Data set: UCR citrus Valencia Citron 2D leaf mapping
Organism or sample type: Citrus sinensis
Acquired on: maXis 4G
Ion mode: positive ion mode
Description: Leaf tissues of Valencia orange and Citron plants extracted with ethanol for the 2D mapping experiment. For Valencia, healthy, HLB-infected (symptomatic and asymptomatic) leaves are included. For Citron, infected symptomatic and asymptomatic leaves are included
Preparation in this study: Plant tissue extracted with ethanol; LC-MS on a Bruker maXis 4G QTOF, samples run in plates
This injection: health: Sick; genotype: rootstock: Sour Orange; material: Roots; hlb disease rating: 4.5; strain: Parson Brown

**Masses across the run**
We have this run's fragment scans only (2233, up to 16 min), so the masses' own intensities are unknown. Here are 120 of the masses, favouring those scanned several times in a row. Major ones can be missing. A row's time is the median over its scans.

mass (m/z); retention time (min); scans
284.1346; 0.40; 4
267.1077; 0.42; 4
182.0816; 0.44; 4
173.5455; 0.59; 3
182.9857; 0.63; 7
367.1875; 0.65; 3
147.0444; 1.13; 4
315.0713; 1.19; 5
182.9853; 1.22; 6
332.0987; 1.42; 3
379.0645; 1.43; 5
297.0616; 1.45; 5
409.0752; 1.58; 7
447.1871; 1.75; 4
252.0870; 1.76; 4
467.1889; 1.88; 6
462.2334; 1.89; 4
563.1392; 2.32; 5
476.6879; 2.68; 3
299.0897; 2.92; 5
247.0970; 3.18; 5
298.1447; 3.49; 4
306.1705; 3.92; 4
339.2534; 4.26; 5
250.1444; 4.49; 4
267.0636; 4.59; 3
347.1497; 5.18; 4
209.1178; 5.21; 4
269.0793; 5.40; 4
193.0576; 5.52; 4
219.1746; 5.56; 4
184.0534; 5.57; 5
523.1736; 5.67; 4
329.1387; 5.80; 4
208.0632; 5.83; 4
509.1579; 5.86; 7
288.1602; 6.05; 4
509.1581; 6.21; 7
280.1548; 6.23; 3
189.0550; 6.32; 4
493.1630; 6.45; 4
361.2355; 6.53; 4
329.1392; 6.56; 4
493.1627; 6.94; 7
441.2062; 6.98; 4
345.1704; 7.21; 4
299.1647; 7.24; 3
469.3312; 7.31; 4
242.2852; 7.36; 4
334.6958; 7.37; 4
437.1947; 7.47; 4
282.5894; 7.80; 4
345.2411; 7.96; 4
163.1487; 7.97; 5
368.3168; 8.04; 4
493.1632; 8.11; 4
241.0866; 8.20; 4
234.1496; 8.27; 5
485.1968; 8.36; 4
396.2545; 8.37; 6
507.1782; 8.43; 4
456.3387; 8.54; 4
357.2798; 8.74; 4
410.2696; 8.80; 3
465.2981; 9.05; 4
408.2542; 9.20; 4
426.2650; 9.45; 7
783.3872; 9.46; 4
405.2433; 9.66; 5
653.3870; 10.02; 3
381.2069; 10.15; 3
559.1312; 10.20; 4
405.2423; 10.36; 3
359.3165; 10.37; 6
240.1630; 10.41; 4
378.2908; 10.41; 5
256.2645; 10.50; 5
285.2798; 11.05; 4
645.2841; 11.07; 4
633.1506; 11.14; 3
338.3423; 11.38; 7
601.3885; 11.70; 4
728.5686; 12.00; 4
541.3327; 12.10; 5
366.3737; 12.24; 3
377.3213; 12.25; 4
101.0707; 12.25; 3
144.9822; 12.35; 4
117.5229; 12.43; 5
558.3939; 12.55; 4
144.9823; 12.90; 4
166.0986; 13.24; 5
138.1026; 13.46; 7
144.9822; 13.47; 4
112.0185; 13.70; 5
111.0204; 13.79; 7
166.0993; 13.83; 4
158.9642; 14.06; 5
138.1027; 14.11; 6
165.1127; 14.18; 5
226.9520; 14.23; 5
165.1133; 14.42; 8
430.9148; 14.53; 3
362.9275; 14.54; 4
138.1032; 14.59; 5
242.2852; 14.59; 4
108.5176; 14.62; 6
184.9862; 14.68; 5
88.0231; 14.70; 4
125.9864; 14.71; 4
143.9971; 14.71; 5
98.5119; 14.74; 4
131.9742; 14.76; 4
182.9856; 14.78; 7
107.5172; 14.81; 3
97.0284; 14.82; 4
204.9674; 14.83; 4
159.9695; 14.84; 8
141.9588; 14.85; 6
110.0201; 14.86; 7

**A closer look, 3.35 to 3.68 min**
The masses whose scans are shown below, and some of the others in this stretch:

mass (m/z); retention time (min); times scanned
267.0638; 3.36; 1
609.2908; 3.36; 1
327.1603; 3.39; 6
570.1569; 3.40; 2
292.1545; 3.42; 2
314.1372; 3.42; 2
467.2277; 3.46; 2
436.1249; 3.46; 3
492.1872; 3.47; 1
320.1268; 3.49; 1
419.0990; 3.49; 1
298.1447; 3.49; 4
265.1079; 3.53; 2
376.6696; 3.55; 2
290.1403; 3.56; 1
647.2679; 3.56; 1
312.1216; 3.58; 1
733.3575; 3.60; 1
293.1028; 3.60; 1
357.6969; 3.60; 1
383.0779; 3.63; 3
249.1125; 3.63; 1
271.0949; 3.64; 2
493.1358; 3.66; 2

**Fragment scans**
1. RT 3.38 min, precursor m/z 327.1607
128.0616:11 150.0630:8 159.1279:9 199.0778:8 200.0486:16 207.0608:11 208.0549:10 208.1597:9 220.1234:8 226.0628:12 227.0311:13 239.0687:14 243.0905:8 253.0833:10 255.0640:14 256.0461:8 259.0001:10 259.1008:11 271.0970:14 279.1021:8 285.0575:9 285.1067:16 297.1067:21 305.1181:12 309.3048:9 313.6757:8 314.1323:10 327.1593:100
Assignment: The ion is C20H23O4+. A better scan would help confirm this.

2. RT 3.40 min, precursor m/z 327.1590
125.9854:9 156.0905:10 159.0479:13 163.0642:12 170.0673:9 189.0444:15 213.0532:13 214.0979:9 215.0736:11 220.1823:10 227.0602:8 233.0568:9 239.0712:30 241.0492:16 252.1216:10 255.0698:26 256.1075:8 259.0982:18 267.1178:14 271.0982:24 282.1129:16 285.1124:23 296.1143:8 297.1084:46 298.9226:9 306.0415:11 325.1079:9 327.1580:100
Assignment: Likely formula C20H22O4 ([M+H]+, ion C20H23O4+).

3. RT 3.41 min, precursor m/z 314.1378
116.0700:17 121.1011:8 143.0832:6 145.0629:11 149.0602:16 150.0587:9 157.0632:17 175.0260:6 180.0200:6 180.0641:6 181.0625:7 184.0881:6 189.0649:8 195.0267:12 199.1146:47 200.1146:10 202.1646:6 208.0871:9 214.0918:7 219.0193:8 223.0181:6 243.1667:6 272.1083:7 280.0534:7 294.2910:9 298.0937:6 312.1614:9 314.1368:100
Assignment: Tentative composition C16H21NNaO4+. This ion alone may not settle the call.

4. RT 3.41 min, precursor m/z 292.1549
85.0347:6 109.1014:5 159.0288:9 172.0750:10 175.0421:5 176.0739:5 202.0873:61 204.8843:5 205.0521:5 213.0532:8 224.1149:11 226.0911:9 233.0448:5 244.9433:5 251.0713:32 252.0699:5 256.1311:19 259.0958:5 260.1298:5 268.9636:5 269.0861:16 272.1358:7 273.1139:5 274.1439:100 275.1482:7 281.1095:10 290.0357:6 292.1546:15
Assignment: Likely formula C16H21NO4 ([M+H]+, ion C16H22NO4+).
Candidates for C16H21NO4 [M+H]+, with the chance of each: Edulinine, COc1c(CC(O)C(C)(C)O)c(=O)n(C)c2ccccc12: 0.38 | not listed: 0.62
Peaks: m/z 109.1014 C8H13+ | m/z 172.0750 C11H10NO+ | m/z 202.0873 C12H12NO2+ loss of C4H10O2 | m/z 260.1298 C15H18NO3+ loss of CH4O | m/z 274.1439 C16H20NO3+ loss of H2O | m/z 292.1546 precursor

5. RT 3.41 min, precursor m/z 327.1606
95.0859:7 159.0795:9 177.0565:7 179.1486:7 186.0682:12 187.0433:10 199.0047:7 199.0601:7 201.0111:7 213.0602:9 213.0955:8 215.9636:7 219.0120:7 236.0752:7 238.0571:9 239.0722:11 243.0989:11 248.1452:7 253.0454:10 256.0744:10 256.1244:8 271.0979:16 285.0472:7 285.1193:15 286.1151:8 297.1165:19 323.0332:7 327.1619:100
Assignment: Tentative composition C20H23O4+. A better scan would help confirm this.

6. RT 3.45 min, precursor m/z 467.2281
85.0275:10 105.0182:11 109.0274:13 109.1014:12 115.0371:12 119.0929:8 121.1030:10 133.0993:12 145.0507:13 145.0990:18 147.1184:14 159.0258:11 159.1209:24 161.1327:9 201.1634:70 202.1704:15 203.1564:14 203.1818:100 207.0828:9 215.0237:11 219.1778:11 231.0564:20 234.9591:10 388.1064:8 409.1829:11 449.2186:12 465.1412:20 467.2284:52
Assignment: Tentative composition C24H35O9+. A better scan would help confirm this.
Peaks: m/z 85.0275 C4H5O2+ | m/z 105.0182 C3H5O4+ | m/z 109.0274 C6H5O2+ | m/z 109.1014 C8H13+ | m/z 121.1030 C9H13+ | m/z 145.0507 C6H9O4+ | m/z 147.1184 C11H15+ | m/z 161.1327 C12H17+ | m/z 201.1634 C15H21+ | m/z 203.1818 C15H23+ | m/z 207.0828 C15H11O+ | m/z 449.2186 C24H33O8+ loss of H2O | m/z 467.2284 precursor

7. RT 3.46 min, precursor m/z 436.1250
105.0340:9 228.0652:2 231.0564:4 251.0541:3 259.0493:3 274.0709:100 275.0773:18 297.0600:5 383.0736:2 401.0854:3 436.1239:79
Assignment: Likely formula C20H21NO10 ([M+H]+, ion C20H22NO10+). A better scan would help confirm this.
Peaks: m/z 105.0340 C7H5O+ | m/z 274.0709 C14H12NO5+ | m/z 275.0773 C11H15O8+ | m/z 297.0600 C13H13O8+ | m/z 436.1239 precursor

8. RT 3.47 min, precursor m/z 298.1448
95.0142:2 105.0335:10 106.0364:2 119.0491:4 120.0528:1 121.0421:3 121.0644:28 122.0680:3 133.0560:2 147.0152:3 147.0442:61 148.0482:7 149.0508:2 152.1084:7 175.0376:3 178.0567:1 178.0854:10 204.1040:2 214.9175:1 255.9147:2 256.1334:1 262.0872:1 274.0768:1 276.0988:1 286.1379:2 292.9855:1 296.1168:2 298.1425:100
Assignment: Likely CN(CCc1ccc(O)cc1)C(=O)C=Cc1ccc(O)cc1 (C18H19NO3, [M+H]+).
Candidates for C18H19NO3 [M+H]+, with the chance of each: CN(CCc1ccc(O)cc1)C(=O)C=Cc1ccc(O)cc1: 0.70 | not listed: 0.30
Peaks: m/z 105.0335 C7H5O+ | m/z 119.0491 C8H7O+ | m/z 121.0644 C8H9O+ | m/z 147.0442 C9H7O2+ coumaroyl acylium | m/z 152.1084 C9H14NO+ (*N(C)CCc1ccc(O)cc1) | m/z 178.0854 C10H12NO2+ | m/z 298.1425 precursor

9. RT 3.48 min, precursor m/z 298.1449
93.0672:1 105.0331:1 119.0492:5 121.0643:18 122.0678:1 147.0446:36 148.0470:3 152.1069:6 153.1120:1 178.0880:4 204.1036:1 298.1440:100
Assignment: Likely CN(CCc1ccc(O)cc1)C(=O)C=Cc1ccc(O)cc1 (C18H19NO3, [M+H]+).
Candidates for C18H19NO3 [M+H]+, with the chance of each: CN(CCc1ccc(O)cc1)C(=O)C=Cc1ccc(O)cc1: 0.72 | not listed: 0.28
Peaks: m/z 119.0492 C8H7O+ | m/z 121.0643 C8H9O+ | m/z 147.0446 C9H7O2+ coumaroyl acylium | m/z 152.1069 C9H14NO+ (*N(C)CCc1ccc(O)cc1) | m/z 178.0880 C10H12NO2+ | m/z 298.1440 precursor

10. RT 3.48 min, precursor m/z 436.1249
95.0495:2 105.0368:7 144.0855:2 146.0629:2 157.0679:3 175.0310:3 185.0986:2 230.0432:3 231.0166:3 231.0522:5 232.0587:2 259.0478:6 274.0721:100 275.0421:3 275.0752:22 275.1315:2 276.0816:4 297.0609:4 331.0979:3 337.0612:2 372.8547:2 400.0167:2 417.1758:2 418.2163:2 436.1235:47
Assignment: Likely formula C20H21NO10 ([M+H]+, ion C20H22NO10+).
Peaks: m/z 231.0522 C9H11O7+ | m/z 274.0721 C14H12NO5+ | m/z 297.0609 C13H13O8+ | m/z 436.1235 precursor

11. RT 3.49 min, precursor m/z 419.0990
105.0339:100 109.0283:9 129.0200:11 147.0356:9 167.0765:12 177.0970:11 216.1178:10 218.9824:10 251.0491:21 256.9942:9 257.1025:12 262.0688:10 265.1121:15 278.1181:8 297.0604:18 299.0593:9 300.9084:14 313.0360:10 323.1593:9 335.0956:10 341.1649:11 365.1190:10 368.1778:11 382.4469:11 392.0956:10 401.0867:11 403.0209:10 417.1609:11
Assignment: Tentative composition C20H19O10+. A better scan would help confirm this.
Peaks: m/z 105.0339 C7H5O+ | m/z 109.0283 C6H5O2+ | m/z 129.0200 C5H5O4+ | m/z 256.9942 C9H5O9+ | m/z 297.0604 C13H13O8+ | m/z 313.0360 C16H9O7+ | m/z 401.0867 C20H17O9+ loss of H2O

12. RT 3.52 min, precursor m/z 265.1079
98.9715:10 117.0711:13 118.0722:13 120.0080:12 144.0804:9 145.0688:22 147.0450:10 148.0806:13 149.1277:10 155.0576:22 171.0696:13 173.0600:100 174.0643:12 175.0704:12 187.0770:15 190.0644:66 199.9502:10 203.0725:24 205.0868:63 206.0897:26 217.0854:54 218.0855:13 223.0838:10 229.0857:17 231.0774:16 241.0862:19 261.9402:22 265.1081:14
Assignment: Tentative composition C14H17O5+.
Peaks: m/z 117.0711 C9H9+ | m/z 147.0450 C9H7O2+ | m/z 173.0600 C11H9O2+ loss of C3H8O3 | m/z 187.0770 C12H11O2+ loss of C2H6O3 | m/z 203.0725 C12H11O3+ loss of C2H6O2 | m/z 205.0868 C12H13O3+ loss of C2H4O2 | m/z 217.0854 C13H13O3+ loss of CH4O2 | m/z 229.0857 C14H13O3+ loss of 2 H2O | m/z 265.1081 precursor

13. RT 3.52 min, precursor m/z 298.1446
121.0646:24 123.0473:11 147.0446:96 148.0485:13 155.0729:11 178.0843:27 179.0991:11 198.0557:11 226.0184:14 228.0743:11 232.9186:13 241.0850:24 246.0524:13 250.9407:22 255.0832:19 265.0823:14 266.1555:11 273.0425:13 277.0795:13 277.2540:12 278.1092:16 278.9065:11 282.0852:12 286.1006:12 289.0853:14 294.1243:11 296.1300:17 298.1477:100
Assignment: Tentative composition C18H20NO3+. Much of the strong signal is not assigned to this ion.

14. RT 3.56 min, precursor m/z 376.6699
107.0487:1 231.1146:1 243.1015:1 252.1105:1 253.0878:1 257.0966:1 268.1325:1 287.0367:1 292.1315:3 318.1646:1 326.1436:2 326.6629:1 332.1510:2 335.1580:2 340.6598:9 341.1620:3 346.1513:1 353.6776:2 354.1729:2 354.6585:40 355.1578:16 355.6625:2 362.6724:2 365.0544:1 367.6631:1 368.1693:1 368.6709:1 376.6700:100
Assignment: Reads as inorganic or metal-containing ion. A better scan would help confirm this.

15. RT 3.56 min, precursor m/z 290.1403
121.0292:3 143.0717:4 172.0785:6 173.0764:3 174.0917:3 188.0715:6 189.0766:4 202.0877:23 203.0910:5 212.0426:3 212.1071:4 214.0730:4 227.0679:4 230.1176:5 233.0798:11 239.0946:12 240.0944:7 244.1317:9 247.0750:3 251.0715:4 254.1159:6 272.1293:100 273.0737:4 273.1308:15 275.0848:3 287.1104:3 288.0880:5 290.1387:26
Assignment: Likely formula C16H19NO4 ([M+H]+, ion C16H20NO4+). Likely class: Quinolines and derivatives.
Candidates for C16H19NO4 [M+H]+, with the chance of each: COc1c(CC(=O)C(C)(C)O)c(=O)n(C)c2ccccc12 (in silico): 0.16 | not listed: 0.84
Peaks: m/z 188.0715 C11H10NO2+ | m/z 202.0877 C12H12NO2+ loss of C4H8O2 | m/z 230.1176 C14H16NO2+ loss of C2H4O2 | m/z 233.0798 C13H13O4+ loss of C3H7N | m/z 244.1317 C15H18NO2+ loss of CH2O2 | m/z 272.1293 C16H18NO3+ loss of H2O | m/z 290.1387 precursor

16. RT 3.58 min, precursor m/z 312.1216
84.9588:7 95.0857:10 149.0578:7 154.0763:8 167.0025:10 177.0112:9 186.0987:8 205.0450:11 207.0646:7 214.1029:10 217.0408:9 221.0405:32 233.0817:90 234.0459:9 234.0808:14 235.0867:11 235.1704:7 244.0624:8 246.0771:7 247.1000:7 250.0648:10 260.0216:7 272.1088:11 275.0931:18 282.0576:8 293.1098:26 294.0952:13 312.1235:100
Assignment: Appears at about the same time as scan 15, and together they fit one molecule, C16H19NO4, as [M+H]+ there and [M+Na]+ here. So this ion is probably C16H19NNaO4+.

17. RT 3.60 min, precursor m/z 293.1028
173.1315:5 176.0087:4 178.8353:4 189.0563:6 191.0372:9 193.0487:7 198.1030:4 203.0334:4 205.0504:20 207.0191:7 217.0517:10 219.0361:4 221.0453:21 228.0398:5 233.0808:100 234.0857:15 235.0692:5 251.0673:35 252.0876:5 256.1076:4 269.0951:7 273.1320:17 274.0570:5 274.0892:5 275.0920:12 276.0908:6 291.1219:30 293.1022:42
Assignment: The ion is C15H17O6+.
Peaks: m/z 189.0563 C11H9O3+ | m/z 193.0487 C10H9O4+ | m/z 203.0334 C11H7O4+ loss of C4H10O2 | m/z 205.0504 C11H9O4+ loss of C4H8O2 | m/z 217.0517 C12H9O4+ loss of C3H8O2 | m/z 221.0453 C11H9O5+ loss of C4H8O | m/z 233.0808 C13H13O4+ loss of C2H4O2 | m/z 275.0920 C15H15O5+ loss of H2O | m/z 293.1022 precursor

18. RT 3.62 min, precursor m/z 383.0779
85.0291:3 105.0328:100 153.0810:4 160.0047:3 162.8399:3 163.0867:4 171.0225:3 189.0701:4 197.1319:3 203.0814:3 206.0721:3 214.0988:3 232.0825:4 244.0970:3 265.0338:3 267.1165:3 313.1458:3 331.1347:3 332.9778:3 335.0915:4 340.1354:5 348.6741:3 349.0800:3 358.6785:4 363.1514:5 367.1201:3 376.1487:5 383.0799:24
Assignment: Tentative composition C20H15O8+. Possibly formed in the source.
Peaks: m/z 105.0328 C7H5O+ | m/z 383.0799 precursor

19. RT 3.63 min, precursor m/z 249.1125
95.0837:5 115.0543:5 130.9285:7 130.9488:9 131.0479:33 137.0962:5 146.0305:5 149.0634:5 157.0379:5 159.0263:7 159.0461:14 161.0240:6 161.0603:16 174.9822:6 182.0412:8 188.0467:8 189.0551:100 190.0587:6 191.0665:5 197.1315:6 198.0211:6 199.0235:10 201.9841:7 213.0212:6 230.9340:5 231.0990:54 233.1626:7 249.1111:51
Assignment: Tentative composition C14H17O4+. A better scan would help confirm this.
Peaks: m/z 115.0543 C9H7+ | m/z 137.0962 C9H13O+ | m/z 161.0240 C9H5O3+ loss of C5H12O | m/z 161.0603 C10H9O2+ loss of C4H8O2 | m/z 189.0551 C11H9O3+ loss of C3H8O | m/z 249.1111 precursor

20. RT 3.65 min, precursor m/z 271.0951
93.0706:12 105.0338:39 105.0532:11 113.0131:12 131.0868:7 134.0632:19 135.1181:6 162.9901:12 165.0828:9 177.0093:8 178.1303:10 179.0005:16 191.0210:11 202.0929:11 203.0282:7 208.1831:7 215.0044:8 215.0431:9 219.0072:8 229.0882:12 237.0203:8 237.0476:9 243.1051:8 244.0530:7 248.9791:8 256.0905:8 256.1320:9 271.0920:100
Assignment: Low-mass fragments fit 135.1181 C10H15+, 131.0868 C10H11+, 93.0706 C7H9+. Formula: undetermined. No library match.

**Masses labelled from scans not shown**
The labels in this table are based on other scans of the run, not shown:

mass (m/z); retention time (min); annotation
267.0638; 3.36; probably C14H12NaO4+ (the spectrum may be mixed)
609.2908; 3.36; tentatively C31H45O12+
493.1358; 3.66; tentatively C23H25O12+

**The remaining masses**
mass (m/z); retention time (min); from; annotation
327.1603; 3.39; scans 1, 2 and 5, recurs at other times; probably C20H22O4 [M+H]+ (perhaps background, or a peak's tail)
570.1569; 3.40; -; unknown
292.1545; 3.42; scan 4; probably C16H21NO4 [M+H]+
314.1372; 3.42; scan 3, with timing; probably [M+Na]+ of the molecule that gives 292.1545 (C16H21NO4)
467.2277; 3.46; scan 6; tentatively C24H35O9+
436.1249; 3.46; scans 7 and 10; probably C20H21NO10 [M+H]+
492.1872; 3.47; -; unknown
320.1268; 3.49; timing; probably [M+Na]+ of the molecule that gives 298.1447 (likely CN(CCc1ccc(O)cc1)C(=O)C=Cc1ccc(O)cc1)
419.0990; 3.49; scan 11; tentatively C20H19O10+
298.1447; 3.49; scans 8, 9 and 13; likely CN(CCc1ccc(O)cc1)C(=O)C=Cc1ccc(O)cc1, C18H19NO3 [M+H]+
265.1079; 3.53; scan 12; tentatively C14H17O5+
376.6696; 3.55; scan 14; probably an inorganic or metal-containing ion
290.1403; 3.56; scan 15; probably C16H19NO4 [M+H]+
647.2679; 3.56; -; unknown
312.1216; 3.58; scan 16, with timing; probably [M+Na]+ of the molecule that gives 290.1403 (C16H19NO4)
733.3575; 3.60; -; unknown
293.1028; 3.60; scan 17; C15H17O6+
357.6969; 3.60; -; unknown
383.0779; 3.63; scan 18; tentatively C20H15O8+
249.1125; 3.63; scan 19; tentatively C14H17O4+
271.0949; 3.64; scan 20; unknown

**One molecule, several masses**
- At 3.42 min, 2 masses probably come from one molecule, C16H21NO4: 292.1545 [M+H]+ and 314.1372 [M+Na]+.
- At 3.49 min, 2 masses probably come from one molecule, likely CN(CCc1ccc(O)cc1)C(=O)C=Cc1ccc(O)cc1 (C18H19NO3): 298.1447 [M+H]+ and 320.1268 [M+Na]+.
- At 3.56 min, 2 masses probably come from one molecule, C16H19NO4: 290.1403 [M+H]+ and 312.1216 [M+Na]+.